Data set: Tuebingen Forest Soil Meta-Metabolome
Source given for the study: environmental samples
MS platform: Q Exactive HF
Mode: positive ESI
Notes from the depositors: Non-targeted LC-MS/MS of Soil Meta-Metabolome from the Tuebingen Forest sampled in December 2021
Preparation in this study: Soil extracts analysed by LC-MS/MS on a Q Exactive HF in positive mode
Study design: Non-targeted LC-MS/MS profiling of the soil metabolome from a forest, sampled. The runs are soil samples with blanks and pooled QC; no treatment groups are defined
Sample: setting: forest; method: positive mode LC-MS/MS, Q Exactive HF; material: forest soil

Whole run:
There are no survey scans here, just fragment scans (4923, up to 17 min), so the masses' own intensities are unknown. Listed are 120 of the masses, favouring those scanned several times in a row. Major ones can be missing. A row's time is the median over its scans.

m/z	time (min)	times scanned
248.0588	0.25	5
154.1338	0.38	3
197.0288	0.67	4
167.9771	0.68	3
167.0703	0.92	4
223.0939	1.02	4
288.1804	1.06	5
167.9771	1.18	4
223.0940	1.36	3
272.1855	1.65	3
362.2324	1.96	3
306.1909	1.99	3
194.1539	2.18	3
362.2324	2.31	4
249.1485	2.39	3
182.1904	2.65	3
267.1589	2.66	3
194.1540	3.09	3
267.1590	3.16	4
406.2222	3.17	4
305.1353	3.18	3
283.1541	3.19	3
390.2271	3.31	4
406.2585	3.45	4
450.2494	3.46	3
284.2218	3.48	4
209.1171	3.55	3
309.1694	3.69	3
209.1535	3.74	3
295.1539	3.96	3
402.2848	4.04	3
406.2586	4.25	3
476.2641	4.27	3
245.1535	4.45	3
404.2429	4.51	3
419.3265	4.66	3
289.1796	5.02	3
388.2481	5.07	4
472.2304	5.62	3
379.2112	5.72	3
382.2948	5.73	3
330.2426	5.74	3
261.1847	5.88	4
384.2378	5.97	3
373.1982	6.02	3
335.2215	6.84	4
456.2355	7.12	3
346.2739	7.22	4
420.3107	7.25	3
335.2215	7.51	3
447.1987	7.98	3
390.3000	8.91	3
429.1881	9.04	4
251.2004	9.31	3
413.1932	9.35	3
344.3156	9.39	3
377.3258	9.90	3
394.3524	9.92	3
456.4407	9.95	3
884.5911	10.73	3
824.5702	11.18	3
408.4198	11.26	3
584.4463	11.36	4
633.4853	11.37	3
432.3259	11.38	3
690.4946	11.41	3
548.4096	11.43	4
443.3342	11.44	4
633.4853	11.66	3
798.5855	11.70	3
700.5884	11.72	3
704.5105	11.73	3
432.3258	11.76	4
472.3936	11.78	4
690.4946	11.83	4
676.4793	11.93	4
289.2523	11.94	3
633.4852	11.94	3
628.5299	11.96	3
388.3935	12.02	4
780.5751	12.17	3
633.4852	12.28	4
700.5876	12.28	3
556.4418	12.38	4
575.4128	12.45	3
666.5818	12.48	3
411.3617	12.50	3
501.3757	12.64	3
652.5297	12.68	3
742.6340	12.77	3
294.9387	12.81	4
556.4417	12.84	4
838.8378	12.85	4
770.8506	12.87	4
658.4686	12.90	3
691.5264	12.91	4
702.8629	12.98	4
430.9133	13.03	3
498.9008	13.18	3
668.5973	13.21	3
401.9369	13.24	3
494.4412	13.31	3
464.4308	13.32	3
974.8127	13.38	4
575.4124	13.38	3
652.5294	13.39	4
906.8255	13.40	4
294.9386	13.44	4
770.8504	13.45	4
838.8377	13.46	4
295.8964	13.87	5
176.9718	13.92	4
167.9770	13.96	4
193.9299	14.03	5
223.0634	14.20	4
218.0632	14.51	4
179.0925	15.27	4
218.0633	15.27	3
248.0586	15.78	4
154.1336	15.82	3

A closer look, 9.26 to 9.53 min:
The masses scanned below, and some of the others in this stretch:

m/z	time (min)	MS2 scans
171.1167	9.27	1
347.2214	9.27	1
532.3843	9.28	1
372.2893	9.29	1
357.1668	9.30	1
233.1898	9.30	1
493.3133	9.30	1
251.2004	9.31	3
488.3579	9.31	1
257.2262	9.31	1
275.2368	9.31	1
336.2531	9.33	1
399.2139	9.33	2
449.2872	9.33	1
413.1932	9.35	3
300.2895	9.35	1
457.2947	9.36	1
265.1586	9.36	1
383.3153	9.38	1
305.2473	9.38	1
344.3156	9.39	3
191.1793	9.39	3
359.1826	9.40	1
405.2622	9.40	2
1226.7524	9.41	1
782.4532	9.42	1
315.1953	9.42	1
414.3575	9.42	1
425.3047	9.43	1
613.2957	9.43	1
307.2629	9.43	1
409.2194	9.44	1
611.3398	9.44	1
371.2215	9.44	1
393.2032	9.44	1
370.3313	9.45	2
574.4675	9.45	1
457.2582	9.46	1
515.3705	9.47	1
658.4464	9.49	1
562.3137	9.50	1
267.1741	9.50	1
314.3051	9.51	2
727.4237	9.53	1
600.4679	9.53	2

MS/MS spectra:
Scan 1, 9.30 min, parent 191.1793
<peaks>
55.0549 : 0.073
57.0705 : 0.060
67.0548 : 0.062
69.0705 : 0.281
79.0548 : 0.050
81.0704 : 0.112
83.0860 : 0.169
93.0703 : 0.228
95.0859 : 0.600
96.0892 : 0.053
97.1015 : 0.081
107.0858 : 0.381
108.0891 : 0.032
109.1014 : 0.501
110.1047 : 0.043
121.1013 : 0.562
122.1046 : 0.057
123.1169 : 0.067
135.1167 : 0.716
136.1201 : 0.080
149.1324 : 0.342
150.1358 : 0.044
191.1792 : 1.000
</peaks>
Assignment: The ion is C14H23+. Confidence 1.00.
Peak assignments: m/z 191.1792 precursor; m/z 149.1324 C11H17+; m/z 109.1014 C8H13+; m/z 107.0858 C8H11+; m/z 97.1015 C7H13+; m/z 95.0859 C7H11+; m/z 93.0703 C7H9+; m/z 83.0860 C6H11+; m/z 81.0704 C6H9+; m/z 79.0548 C6H7+; m/z 69.0705 C5H9+; m/z 67.0548 C5H7+; m/z 57.0705 C4H9+; m/z 55.0549 C4H7+

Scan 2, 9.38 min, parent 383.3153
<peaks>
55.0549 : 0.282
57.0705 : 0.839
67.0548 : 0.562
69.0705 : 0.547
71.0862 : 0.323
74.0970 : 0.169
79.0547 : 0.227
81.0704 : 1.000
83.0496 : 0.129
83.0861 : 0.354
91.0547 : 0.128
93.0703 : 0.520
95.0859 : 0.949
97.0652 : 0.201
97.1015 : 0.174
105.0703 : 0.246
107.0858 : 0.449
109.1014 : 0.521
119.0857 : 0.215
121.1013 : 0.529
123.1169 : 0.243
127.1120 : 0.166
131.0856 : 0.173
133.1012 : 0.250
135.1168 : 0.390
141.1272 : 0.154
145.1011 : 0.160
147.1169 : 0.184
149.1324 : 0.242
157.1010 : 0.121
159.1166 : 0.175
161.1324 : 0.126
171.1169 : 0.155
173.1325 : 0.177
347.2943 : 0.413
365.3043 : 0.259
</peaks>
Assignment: The ion is C23H43O4+. Confidence 0.98.
Peak assignments: m/z 347.2943 C23H39O2+; m/z 161.1324 C12H17+; m/z 149.1324 C11H17+; m/z 141.1272 C9H17O+; m/z 127.1120 C8H15O+; m/z 119.0857 C9H11+; m/z 109.1014 C8H13+; m/z 107.0858 C8H11+; m/z 105.0703 C8H9+; m/z 97.1015 C7H13+; m/z 97.0652 C6H9O+; m/z 95.0859 C7H11+; m/z 93.0703 C7H9+; m/z 91.0547 C7H7+; m/z 83.0861 C6H11+; m/z 83.0496 C5H7O+; m/z 81.0704 C6H9+; m/z 79.0547 C6H7+; m/z 71.0862 C5H11+; m/z 69.0705 C5H9+; m/z 67.0548 C5H7+; m/z 57.0705 C4H9+; m/z 55.0549 C4H7+
Chance of each structure for C23H42O4 [M+H]+: [(E,2S)-2-hydroxy-4-oxohenicos-12-enyl] acetate, CCCCCCCCC=CCCCCCCCC(=O)CC(O)COC(C)=O 10%; other 90%

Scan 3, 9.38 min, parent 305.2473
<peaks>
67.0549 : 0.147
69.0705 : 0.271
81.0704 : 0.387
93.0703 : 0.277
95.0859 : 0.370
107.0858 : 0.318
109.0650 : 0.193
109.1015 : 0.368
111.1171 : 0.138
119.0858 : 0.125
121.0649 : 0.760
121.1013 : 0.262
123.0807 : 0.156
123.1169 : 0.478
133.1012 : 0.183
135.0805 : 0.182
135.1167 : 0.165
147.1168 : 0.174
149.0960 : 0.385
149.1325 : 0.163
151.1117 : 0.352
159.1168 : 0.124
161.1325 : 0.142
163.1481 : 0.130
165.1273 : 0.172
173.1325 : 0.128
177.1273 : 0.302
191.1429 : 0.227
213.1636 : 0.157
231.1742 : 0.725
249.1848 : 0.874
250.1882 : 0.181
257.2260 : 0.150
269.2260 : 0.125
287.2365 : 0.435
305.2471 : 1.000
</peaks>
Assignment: Ion C20H33O2+, likely [M+H]+ of C20H32O2; structure open. Confidence 0.94.
Peak assignments: m/z 305.2471 precursor; m/z 287.2365 C20H31O+; m/z 269.2260 C20H29+; m/z 257.2260 C19H29+; m/z 249.1848 C16H25O2+; m/z 231.1742 C16H23O+; m/z 191.1429 C13H19O+; m/z 177.1273 C12H17O+; m/z 165.1273 C11H17O+; m/z 163.1481 C12H19+; m/z 161.1325 C12H17+; m/z 151.1117 C10H15O+; m/z 149.1325 C11H17+; m/z 149.0960 C10H13O+; m/z 135.0805 C9H11O+; m/z 123.0807 C8H11O+; m/z 121.0649 C8H9O+; m/z 119.0858 C9H11+; m/z 111.1171 C8H15+; m/z 109.1015 C8H13+; m/z 109.0650 C7H9O+; m/z 107.0858 C8H11+; m/z 95.0859 C7H11+; m/z 93.0703 C7H9+; m/z 81.0704 C6H9+; m/z 69.0705 C5H9+; m/z 67.0549 C5H7+

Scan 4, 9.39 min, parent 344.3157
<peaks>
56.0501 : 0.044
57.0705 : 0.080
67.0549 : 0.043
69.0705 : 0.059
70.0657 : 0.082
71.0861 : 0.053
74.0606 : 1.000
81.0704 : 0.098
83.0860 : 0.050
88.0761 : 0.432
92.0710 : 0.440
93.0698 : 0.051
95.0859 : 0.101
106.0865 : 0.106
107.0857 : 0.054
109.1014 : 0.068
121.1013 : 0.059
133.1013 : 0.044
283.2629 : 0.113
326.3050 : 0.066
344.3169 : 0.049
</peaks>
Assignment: The ion is C20H42NO3+. Confidence 1.00.
Peak assignments: m/z 344.3169 precursor; m/z 326.3050 C20H40NO2+; m/z 283.2629 C18H35O2+; m/z 109.1014 C8H13+; m/z 107.0857 C8H11+; m/z 95.0859 C7H11+; m/z 93.0698 C7H9+; m/z 83.0860 C6H11+; m/z 81.0704 C6H9+; m/z 71.0861 C5H11+; m/z 69.0705 C5H9+; m/z 67.0549 C5H7+; m/z 57.0705 C4H9+

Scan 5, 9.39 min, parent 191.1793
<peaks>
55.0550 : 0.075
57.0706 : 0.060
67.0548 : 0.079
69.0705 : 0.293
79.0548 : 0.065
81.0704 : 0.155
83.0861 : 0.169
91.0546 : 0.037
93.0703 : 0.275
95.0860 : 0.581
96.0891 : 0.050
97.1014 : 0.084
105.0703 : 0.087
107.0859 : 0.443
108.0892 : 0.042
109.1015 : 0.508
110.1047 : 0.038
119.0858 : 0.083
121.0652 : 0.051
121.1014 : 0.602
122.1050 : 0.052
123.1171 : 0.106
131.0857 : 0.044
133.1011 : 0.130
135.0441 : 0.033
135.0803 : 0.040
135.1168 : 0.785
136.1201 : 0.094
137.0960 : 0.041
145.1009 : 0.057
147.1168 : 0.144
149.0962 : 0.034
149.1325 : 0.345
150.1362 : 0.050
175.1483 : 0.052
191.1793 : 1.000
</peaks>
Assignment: The ion is C14H23+. Confidence 1.00.
Peak assignments: m/z 191.1793 precursor; m/z 175.1483 C13H19+; m/z 149.1325 C11H17+; m/z 119.0858 C9H11+; m/z 109.1015 C8H13+; m/z 107.0859 C8H11+; m/z 105.0703 C8H9+; m/z 97.1014 C7H13+; m/z 95.0860 C7H11+; m/z 93.0703 C7H9+; m/z 91.0546 C7H7+; m/z 83.0861 C6H11+; m/z 81.0704 C6H9+; m/z 79.0548 C6H7+; m/z 69.0705 C5H9+; m/z 67.0548 C5H7+; m/z 57.0706 C4H9+; m/z 55.0550 C4H7+

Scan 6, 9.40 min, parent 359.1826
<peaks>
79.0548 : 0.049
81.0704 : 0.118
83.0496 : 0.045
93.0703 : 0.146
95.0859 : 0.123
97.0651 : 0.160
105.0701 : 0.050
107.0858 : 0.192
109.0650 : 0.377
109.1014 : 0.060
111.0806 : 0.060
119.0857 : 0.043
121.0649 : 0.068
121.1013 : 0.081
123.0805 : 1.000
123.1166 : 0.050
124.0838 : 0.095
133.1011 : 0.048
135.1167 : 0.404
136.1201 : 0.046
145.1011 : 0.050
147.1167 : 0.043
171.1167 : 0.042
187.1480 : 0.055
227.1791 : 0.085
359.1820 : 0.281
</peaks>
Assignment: The ion is C19H28NaO5+. This ion alone may not settle the call. Confidence 0.92.
Peak assignments: m/z 359.1820 precursor; m/z 227.1791 C17H23+; m/z 187.1480 C14H19+; m/z 123.0805 C8H11O+; m/z 121.0649 C8H9O+; m/z 119.0857 C9H11+; m/z 111.0806 C7H11O+; m/z 109.1014 C8H13+; m/z 109.0650 C7H9O+; m/z 107.0858 C8H11+; m/z 105.0701 C8H9+; m/z 97.0651 C6H9O+; m/z 95.0859 C7H11+; m/z 93.0703 C7H9+; m/z 83.0496 C5H7O+; m/z 81.0704 C6H9+; m/z 79.0548 C6H7+

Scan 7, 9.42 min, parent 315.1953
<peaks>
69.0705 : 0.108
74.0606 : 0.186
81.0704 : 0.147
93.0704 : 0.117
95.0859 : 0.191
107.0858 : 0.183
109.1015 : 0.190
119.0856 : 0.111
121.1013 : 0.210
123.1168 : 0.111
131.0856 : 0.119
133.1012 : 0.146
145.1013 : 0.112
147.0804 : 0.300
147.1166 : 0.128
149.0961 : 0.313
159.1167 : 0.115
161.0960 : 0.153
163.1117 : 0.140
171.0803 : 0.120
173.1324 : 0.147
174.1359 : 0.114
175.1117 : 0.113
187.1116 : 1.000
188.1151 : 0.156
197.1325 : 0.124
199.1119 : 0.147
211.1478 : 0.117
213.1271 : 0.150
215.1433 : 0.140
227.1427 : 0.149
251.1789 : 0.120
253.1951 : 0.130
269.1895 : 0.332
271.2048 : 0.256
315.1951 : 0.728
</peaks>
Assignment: Tentatively CC(C)c1ccc2c(c1)C(=O)CC1C(C)(C(=O)O)CCCC21C or a related isomer (C20H26O3, [M+H]+). Confidence 0.56. Likely class: Prenol lipids.
Peak assignments: m/z 315.1951 precursor; m/z 269.1895 C19H25O+; m/z 253.1951 C19H25+; m/z 251.1789 C19H23+; m/z 227.1427 C16H19O+; m/z 215.1433 C15H19O+; m/z 213.1271 C15H17O+; m/z 211.1478 C16H19+; m/z 199.1119 C14H15O+; m/z 197.1325 C15H17+; m/z 187.1116 C13H15O+; m/z 175.1117 C12H15O+; m/z 171.0803 C12H11O+; m/z 163.1117 C11H15O+; m/z 161.0960 C11H13O+; m/z 149.0961 C10H13O+; m/z 119.0856 C9H11+; m/z 109.1015 C8H13+; m/z 107.0858 C8H11+; m/z 95.0859 C7H11+; m/z 93.0704 C7H9+; m/z 81.0704 C6H9+; m/z 69.0705 C5H9+
Chance of each structure for C20H26O3 [M+H]+: CC(C)c1ccc2c(c1)C(=O)CC1C(C)(C(=O)O)CCCC21C 15%; CC(C)c1ccc2c(c1)C(=O)CC1C(C)(OC=O)CCCC21C 8%; 12-Oxograndiflorenic acid, C=C1CC23CCC4C(C)(C(=O)O)CCCC4(C)C2=CC(=O)C1C3 6%; CC(C)c1ccc2c(c1)CC(=O)C1C(C)(C(=O)O)CCCC21C 5%; CC(C)c1ccc2c(c1)C(=O)CC1(C)C(C(=O)O)CCCC21C 4%; other 62%

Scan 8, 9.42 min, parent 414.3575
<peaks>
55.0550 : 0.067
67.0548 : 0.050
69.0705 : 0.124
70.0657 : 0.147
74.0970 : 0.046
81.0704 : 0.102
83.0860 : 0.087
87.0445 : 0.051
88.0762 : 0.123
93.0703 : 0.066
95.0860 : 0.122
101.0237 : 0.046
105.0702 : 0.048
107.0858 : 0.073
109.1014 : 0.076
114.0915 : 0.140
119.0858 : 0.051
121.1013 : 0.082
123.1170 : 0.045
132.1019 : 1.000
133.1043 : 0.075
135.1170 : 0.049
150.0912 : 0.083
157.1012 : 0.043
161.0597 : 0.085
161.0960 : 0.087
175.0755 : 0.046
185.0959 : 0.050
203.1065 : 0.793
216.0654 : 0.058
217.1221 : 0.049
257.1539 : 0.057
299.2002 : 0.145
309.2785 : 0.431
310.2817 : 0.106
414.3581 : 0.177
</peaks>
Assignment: The ion is C24H48NO4+. Confidence 0.98. Likely class: Fatty Acyls.
Peak assignments: m/z 414.3581 precursor; m/z 309.2785 C20H37O2+; m/z 161.0960 C11H13O+; m/z 150.0912 C9H12NO+; m/z 132.1019 C6H14NO2+; m/z 119.0858 C9H11+; m/z 114.0915 C6H12NO+; m/z 109.1014 C8H13+; m/z 107.0858 C8H11+; m/z 105.0702 C8H9+; m/z 101.0237 C4H5O3+; m/z 95.0860 C7H11+; m/z 93.0703 C7H9+; m/z 88.0762 C4H10NO+; m/z 87.0445 C4H7O2+; m/z 83.0860 C6H11+; m/z 81.0704 C6H9+; m/z 74.0970 C4H12N+; m/z 70.0657 C4H8N+; m/z 69.0705 C5H9+; m/z 67.0548 C5H7+; m/z 55.0550 C4H7+

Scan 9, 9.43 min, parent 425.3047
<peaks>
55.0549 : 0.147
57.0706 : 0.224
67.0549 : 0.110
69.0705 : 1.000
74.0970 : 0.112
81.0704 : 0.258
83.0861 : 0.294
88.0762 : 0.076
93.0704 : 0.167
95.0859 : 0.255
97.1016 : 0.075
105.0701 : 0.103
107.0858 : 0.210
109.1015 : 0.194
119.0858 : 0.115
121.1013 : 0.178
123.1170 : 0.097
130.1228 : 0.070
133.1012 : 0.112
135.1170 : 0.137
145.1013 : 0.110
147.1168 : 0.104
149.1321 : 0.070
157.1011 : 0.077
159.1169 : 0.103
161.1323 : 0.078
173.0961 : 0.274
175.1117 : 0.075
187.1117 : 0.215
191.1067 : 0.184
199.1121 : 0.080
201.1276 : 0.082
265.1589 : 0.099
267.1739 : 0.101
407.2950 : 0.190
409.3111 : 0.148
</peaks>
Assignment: The ion is C28H41O3+. Confidence 1.00. Likely class: Steroids and steroid derivatives.
Peak assignments: m/z 407.2950 C28H39O2+; m/z 267.1739 C19H23O+; m/z 265.1589 C19H21O+; m/z 201.1276 C14H17O+; m/z 199.1121 C14H15O+; m/z 191.1067 C12H15O2+; m/z 187.1117 C13H15O+; m/z 175.1117 C12H15O+; m/z 173.0961 C12H13O+; m/z 161.1323 C12H17+; m/z 149.1321 C11H17+; m/z 119.0858 C9H11+; m/z 109.1015 C8H13+; m/z 107.0858 C8H11+; m/z 105.0701 C8H9+; m/z 97.1016 C7H13+; m/z 95.0859 C7H11+; m/z 93.0704 C7H9+; m/z 83.0861 C6H11+; m/z 81.0704 C6H9+; m/z 69.0705 C5H9+; m/z 67.0549 C5H7+; m/z 57.0706 C4H9+; m/z 55.0549 C4H7+

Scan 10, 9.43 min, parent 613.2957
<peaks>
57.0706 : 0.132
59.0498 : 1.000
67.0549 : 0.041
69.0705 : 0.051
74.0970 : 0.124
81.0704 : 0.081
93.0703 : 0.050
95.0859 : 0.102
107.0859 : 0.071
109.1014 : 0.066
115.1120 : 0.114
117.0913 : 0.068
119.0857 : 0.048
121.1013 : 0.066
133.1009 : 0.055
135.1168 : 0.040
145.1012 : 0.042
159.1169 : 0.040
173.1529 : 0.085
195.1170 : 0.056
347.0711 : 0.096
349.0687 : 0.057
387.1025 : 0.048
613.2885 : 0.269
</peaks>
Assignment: Small ions: 117.0913 C6H13O2+, 115.1120 C7H15O+, 109.1014 C8H13+, 107.0859 C8H11+, 95.0859 C7H11+, 93.0703 C7H9+, 81.0704 C6H9+, 74.0970 C4H12N+. Formula: undetermined. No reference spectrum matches.

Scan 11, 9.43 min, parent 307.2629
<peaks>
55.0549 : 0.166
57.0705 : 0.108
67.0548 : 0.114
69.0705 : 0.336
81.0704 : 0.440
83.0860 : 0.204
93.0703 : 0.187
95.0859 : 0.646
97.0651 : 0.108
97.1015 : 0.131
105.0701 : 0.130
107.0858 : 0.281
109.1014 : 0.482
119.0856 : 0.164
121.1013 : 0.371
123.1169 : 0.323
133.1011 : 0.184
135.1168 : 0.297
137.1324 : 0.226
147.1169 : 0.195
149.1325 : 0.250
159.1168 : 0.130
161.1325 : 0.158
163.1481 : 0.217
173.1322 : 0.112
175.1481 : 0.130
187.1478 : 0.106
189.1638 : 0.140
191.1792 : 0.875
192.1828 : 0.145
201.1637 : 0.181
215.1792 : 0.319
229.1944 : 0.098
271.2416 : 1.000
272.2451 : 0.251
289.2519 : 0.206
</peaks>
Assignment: Ion C20H35O2+, likely [M+H]+ of C20H34O2; structure open. Confidence 0.78.
Peak assignments: m/z 271.2416 C20H31+; m/z 191.1792 C14H23+; m/z 189.1638 C14H21+; m/z 175.1481 C13H19+; m/z 163.1481 C12H19+; m/z 161.1325 C12H17+; m/z 149.1325 C11H17+; m/z 137.1324 C10H17+; m/z 119.0856 C9H11+; m/z 109.1014 C8H13+; m/z 107.0858 C8H11+; m/z 105.0701 C8H9+; m/z 97.1015 C7H13+; m/z 97.0651 C6H9O+; m/z 95.0859 C7H11+; m/z 93.0703 C7H9+; m/z 83.0860 C6H11+; m/z 81.0704 C6H9+; m/z 69.0705 C5H9+; m/z 67.0548 C5H7+; m/z 57.0705 C4H9+; m/z 55.0549 C4H7+

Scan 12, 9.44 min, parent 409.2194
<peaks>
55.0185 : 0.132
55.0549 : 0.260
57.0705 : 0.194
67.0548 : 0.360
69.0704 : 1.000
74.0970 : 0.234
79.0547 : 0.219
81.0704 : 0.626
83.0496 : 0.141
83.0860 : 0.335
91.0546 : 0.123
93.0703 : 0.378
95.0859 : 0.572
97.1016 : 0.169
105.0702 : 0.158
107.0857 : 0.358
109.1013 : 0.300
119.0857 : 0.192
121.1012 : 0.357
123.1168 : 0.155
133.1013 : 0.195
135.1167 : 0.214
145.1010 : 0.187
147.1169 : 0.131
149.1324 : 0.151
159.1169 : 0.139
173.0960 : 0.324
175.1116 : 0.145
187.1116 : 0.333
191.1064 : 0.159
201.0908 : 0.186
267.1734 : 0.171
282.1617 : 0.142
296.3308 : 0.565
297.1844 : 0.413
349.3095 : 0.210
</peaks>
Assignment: Ion formula probably C20H34NaO7+. This spectrum alone may not be enough to confirm it. Confidence 0.67.
Peak assignments: m/z 282.1617 C19H22O2+•; m/z 201.0908 C13H13O2+; m/z 191.1064 C12H15O2+; m/z 187.1116 C13H15O+; m/z 175.1116 C12H15O+; m/z 173.0960 C12H13O+; m/z 149.1324 C11H17+; m/z 119.0857 C9H11+; m/z 109.1013 C8H13+; m/z 107.0857 C8H11+; m/z 105.0702 C8H9+; m/z 97.1016 C7H13+; m/z 95.0859 C7H11+; m/z 93.0703 C7H9+; m/z 91.0546 C7H7+; m/z 83.0860 C6H11+; m/z 83.0496 C5H7O+; m/z 81.0704 C6H9+; m/z 79.0547 C6H7+; m/z 69.0704 C5H9+; m/z 67.0548 C5H7+; m/z 57.0705 C4H9+; m/z 55.0549 C4H7+; m/z 55.0185 C3H3O+

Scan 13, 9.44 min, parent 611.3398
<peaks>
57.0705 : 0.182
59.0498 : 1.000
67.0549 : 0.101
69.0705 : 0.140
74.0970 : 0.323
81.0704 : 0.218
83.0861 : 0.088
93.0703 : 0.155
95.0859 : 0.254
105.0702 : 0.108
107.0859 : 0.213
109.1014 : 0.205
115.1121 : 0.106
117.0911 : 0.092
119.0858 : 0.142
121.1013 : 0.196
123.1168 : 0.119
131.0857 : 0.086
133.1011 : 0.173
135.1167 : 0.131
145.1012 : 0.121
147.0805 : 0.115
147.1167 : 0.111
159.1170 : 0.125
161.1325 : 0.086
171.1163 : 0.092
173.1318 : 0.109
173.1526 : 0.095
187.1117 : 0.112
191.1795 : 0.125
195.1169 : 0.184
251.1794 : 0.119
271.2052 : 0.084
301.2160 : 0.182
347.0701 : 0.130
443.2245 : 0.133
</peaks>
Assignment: Small ions: 161.1325 C12H17+, 119.0858 C9H11+, 117.0911 C6H13O2+, 115.1121 C7H15O+, 109.1014 C8H13+, 107.0859 C8H11+, 105.0702 C8H9+, 95.0859 C7H11+, 93.0703 C7H9+, 83.0861 C6H11+, 81.0704 C6H9+, 74.0970 C4H12N+. Formula: undetermined. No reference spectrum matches.

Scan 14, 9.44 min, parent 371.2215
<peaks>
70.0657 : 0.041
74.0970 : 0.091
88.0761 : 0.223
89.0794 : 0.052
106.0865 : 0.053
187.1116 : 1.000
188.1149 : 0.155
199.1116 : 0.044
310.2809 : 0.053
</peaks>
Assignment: The ion is C23H31O4+. Confidence 0.99.
Peak assignments: m/z 199.1116 C14H15O+; m/z 187.1116 C13H15O+

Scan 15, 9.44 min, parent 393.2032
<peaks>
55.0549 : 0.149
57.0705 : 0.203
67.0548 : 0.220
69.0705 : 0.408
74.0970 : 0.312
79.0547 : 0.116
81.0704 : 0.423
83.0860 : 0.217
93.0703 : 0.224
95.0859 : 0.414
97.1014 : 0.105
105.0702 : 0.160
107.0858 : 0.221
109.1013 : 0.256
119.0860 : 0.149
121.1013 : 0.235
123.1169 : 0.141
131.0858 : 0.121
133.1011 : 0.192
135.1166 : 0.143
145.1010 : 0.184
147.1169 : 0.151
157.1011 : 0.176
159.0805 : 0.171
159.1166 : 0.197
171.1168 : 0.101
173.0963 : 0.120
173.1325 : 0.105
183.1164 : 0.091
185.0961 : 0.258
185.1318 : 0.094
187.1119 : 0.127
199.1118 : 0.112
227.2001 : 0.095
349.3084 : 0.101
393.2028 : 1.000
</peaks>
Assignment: Ion formula probably C23H30NaO4+. This ion alone may not settle the call. Confidence 0.86.
Peak assignments: m/z 393.2028 precursor; m/z 199.1118 C14H15O+; m/z 187.1119 C13H15O+; m/z 185.1318 C14H17+; m/z 185.0961 C13H13O+; m/z 183.1164 C14H15+; m/z 173.0963 C12H13O+; m/z 159.0805 C11H11O+; m/z 119.0860 C9H11+; m/z 109.1013 C8H13+; m/z 107.0858 C8H11+; m/z 105.0702 C8H9+; m/z 97.1014 C7H13+; m/z 95.0859 C7H11+; m/z 93.0703 C7H9+; m/z 83.0860 C6H11+; m/z 81.0704 C6H9+; m/z 79.0547 C6H7+; m/z 69.0705 C5H9+; m/z 67.0548 C5H7+; m/z 57.0705 C4H9+; m/z 55.0549 C4H7+

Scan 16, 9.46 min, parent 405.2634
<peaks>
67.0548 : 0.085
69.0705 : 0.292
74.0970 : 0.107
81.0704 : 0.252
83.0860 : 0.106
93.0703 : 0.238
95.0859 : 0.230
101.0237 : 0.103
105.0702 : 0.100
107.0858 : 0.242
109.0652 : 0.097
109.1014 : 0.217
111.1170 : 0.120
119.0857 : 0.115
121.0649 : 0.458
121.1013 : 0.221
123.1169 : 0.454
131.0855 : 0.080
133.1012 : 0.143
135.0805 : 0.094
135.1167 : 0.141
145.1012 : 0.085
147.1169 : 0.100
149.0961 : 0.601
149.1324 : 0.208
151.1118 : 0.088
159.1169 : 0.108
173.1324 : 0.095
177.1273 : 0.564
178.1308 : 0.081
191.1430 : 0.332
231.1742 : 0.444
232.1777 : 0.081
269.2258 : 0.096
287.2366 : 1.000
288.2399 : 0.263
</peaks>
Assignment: Ion C24H37O5+, likely [M+H]+ of C24H36O5; structure open. Confidence 0.95.
Peak assignments: m/z 287.2366 C20H31O+; m/z 269.2258 C20H29+; m/z 231.1742 C16H23O+; m/z 191.1430 C13H19O+; m/z 177.1273 C12H17O+; m/z 151.1118 C10H15O+; m/z 149.1324 C11H17+; m/z 149.0961 C10H13O+; m/z 135.0805 C9H11O+; m/z 121.0649 C8H9O+; m/z 119.0857 C9H11+; m/z 111.1170 C8H15+; m/z 109.1014 C8H13+; m/z 109.0652 C7H9O+; m/z 107.0858 C8H11+; m/z 105.0702 C8H9+; m/z 101.0237 C4H5O3+; m/z 95.0859 C7H11+; m/z 93.0703 C7H9+; m/z 83.0860 C6H11+; m/z 81.0704 C6H9+; m/z 69.0705 C5H9+; m/z 67.0548 C5H7+

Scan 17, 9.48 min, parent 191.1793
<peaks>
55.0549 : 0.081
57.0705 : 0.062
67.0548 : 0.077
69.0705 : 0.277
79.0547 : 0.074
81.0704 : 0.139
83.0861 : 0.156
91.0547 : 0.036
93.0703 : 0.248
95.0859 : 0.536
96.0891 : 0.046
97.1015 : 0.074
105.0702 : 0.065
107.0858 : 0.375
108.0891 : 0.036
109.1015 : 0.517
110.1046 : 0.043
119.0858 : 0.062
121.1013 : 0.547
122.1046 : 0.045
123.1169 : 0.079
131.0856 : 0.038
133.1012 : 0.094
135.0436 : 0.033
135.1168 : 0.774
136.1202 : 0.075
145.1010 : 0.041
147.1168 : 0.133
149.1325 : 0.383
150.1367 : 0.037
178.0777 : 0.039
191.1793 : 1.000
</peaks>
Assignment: The ion is C14H23+. Confidence 1.00.
Peak assignments: m/z 191.1793 precursor; m/z 149.1325 C11H17+; m/z 119.0858 C9H11+; m/z 109.1015 C8H13+; m/z 107.0858 C8H11+; m/z 105.0702 C8H9+; m/z 97.1015 C7H13+; m/z 95.0859 C7H11+; m/z 93.0703 C7H9+; m/z 91.0547 C7H7+; m/z 83.0861 C6H11+; m/z 81.0704 C6H9+; m/z 79.0547 C6H7+; m/z 69.0705 C5H9+; m/z 67.0548 C5H7+; m/z 57.0705 C4H9+; m/z 55.0549 C4H7+

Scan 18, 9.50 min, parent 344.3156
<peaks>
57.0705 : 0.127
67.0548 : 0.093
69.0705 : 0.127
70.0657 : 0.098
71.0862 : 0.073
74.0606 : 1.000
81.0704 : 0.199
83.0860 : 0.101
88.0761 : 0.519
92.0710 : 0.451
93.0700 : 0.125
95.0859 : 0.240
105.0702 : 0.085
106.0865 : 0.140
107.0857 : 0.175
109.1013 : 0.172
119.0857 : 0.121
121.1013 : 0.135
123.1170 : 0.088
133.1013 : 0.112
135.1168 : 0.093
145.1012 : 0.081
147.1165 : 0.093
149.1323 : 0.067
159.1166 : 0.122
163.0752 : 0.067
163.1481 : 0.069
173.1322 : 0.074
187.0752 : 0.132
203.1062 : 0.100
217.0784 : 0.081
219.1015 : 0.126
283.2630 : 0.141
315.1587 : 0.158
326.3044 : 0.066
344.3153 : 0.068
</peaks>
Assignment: The ion is C20H42NO3+. Confidence 1.00.
Peak assignments: m/z 344.3153 precursor; m/z 283.2630 C18H35O2+; m/z 163.1481 C12H19+; m/z 149.1323 C11H17+; m/z 119.0857 C9H11+; m/z 109.1013 C8H13+; m/z 107.0857 C8H11+; m/z 105.0702 C8H9+; m/z 95.0859 C7H11+; m/z 93.0700 C7H9+; m/z 83.0860 C6H11+; m/z 81.0704 C6H9+; m/z 71.0862 C5H11+; m/z 69.0705 C5H9+; m/z 67.0548 C5H7+; m/z 57.0705 C4H9+

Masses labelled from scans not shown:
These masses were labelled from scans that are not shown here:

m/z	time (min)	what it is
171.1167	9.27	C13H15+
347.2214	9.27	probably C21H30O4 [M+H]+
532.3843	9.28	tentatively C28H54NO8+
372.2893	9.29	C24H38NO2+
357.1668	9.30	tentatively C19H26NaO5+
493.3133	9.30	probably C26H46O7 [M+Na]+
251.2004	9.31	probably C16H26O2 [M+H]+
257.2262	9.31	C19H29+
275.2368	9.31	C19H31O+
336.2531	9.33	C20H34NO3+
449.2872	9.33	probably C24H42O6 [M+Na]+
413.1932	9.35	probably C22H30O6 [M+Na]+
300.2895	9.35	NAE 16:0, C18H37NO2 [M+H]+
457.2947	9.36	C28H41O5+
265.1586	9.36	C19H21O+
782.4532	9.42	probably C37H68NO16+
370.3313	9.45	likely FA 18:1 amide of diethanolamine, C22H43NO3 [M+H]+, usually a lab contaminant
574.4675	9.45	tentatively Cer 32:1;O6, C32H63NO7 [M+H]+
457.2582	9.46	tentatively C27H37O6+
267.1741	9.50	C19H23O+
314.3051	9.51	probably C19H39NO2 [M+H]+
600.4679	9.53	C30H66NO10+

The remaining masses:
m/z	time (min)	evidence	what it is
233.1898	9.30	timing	probably [M+H-H2O]+ of the molecule that gives 251.2004 (C16H26O2)
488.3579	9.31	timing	probably [M+NH4]+ of the molecule that gives 493.3133 (C26H46O7)
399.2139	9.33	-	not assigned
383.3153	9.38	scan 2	C23H43O4+
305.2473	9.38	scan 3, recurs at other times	probably C20H32O2 [M+H]+ (perhaps background, or a peak's tail)
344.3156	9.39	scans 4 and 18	C20H42NO3+
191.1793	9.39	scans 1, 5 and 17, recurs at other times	C14H23+ (perhaps background, or a peak's tail)
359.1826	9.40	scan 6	probably C19H28NaO5+
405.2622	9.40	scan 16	probably C24H36O5 [M+H]+
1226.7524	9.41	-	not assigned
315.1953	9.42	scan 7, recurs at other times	tentatively CC(C)c1ccc2c(c1)C(=O)CC1C(C)(C(=O)O)CCCC21C or an isomer, C20H26O3 [M+H]+ (perhaps background, or a peak's tail)
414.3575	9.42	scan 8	C24H48NO4+
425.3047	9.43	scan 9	C28H41O3+
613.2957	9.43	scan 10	not assigned
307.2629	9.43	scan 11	probably C20H34O2 [M+H]+
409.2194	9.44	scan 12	tentatively C20H34NaO7+
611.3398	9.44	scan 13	not assigned
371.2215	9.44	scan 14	C23H31O4+
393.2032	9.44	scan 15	tentatively C23H30NaO4+
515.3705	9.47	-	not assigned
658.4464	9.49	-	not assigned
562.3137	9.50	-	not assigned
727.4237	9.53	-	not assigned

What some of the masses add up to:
- At 9.30 min, 2 masses probably come from one molecule, C26H46O7: 493.3133 [M+Na]+ and 488.3579 [M+NH4]+.
- At 9.31 min, 2 masses probably come from one molecule, C16H26O2: 251.2004 [M+H]+ and 233.1898 [M+H-H2O]+.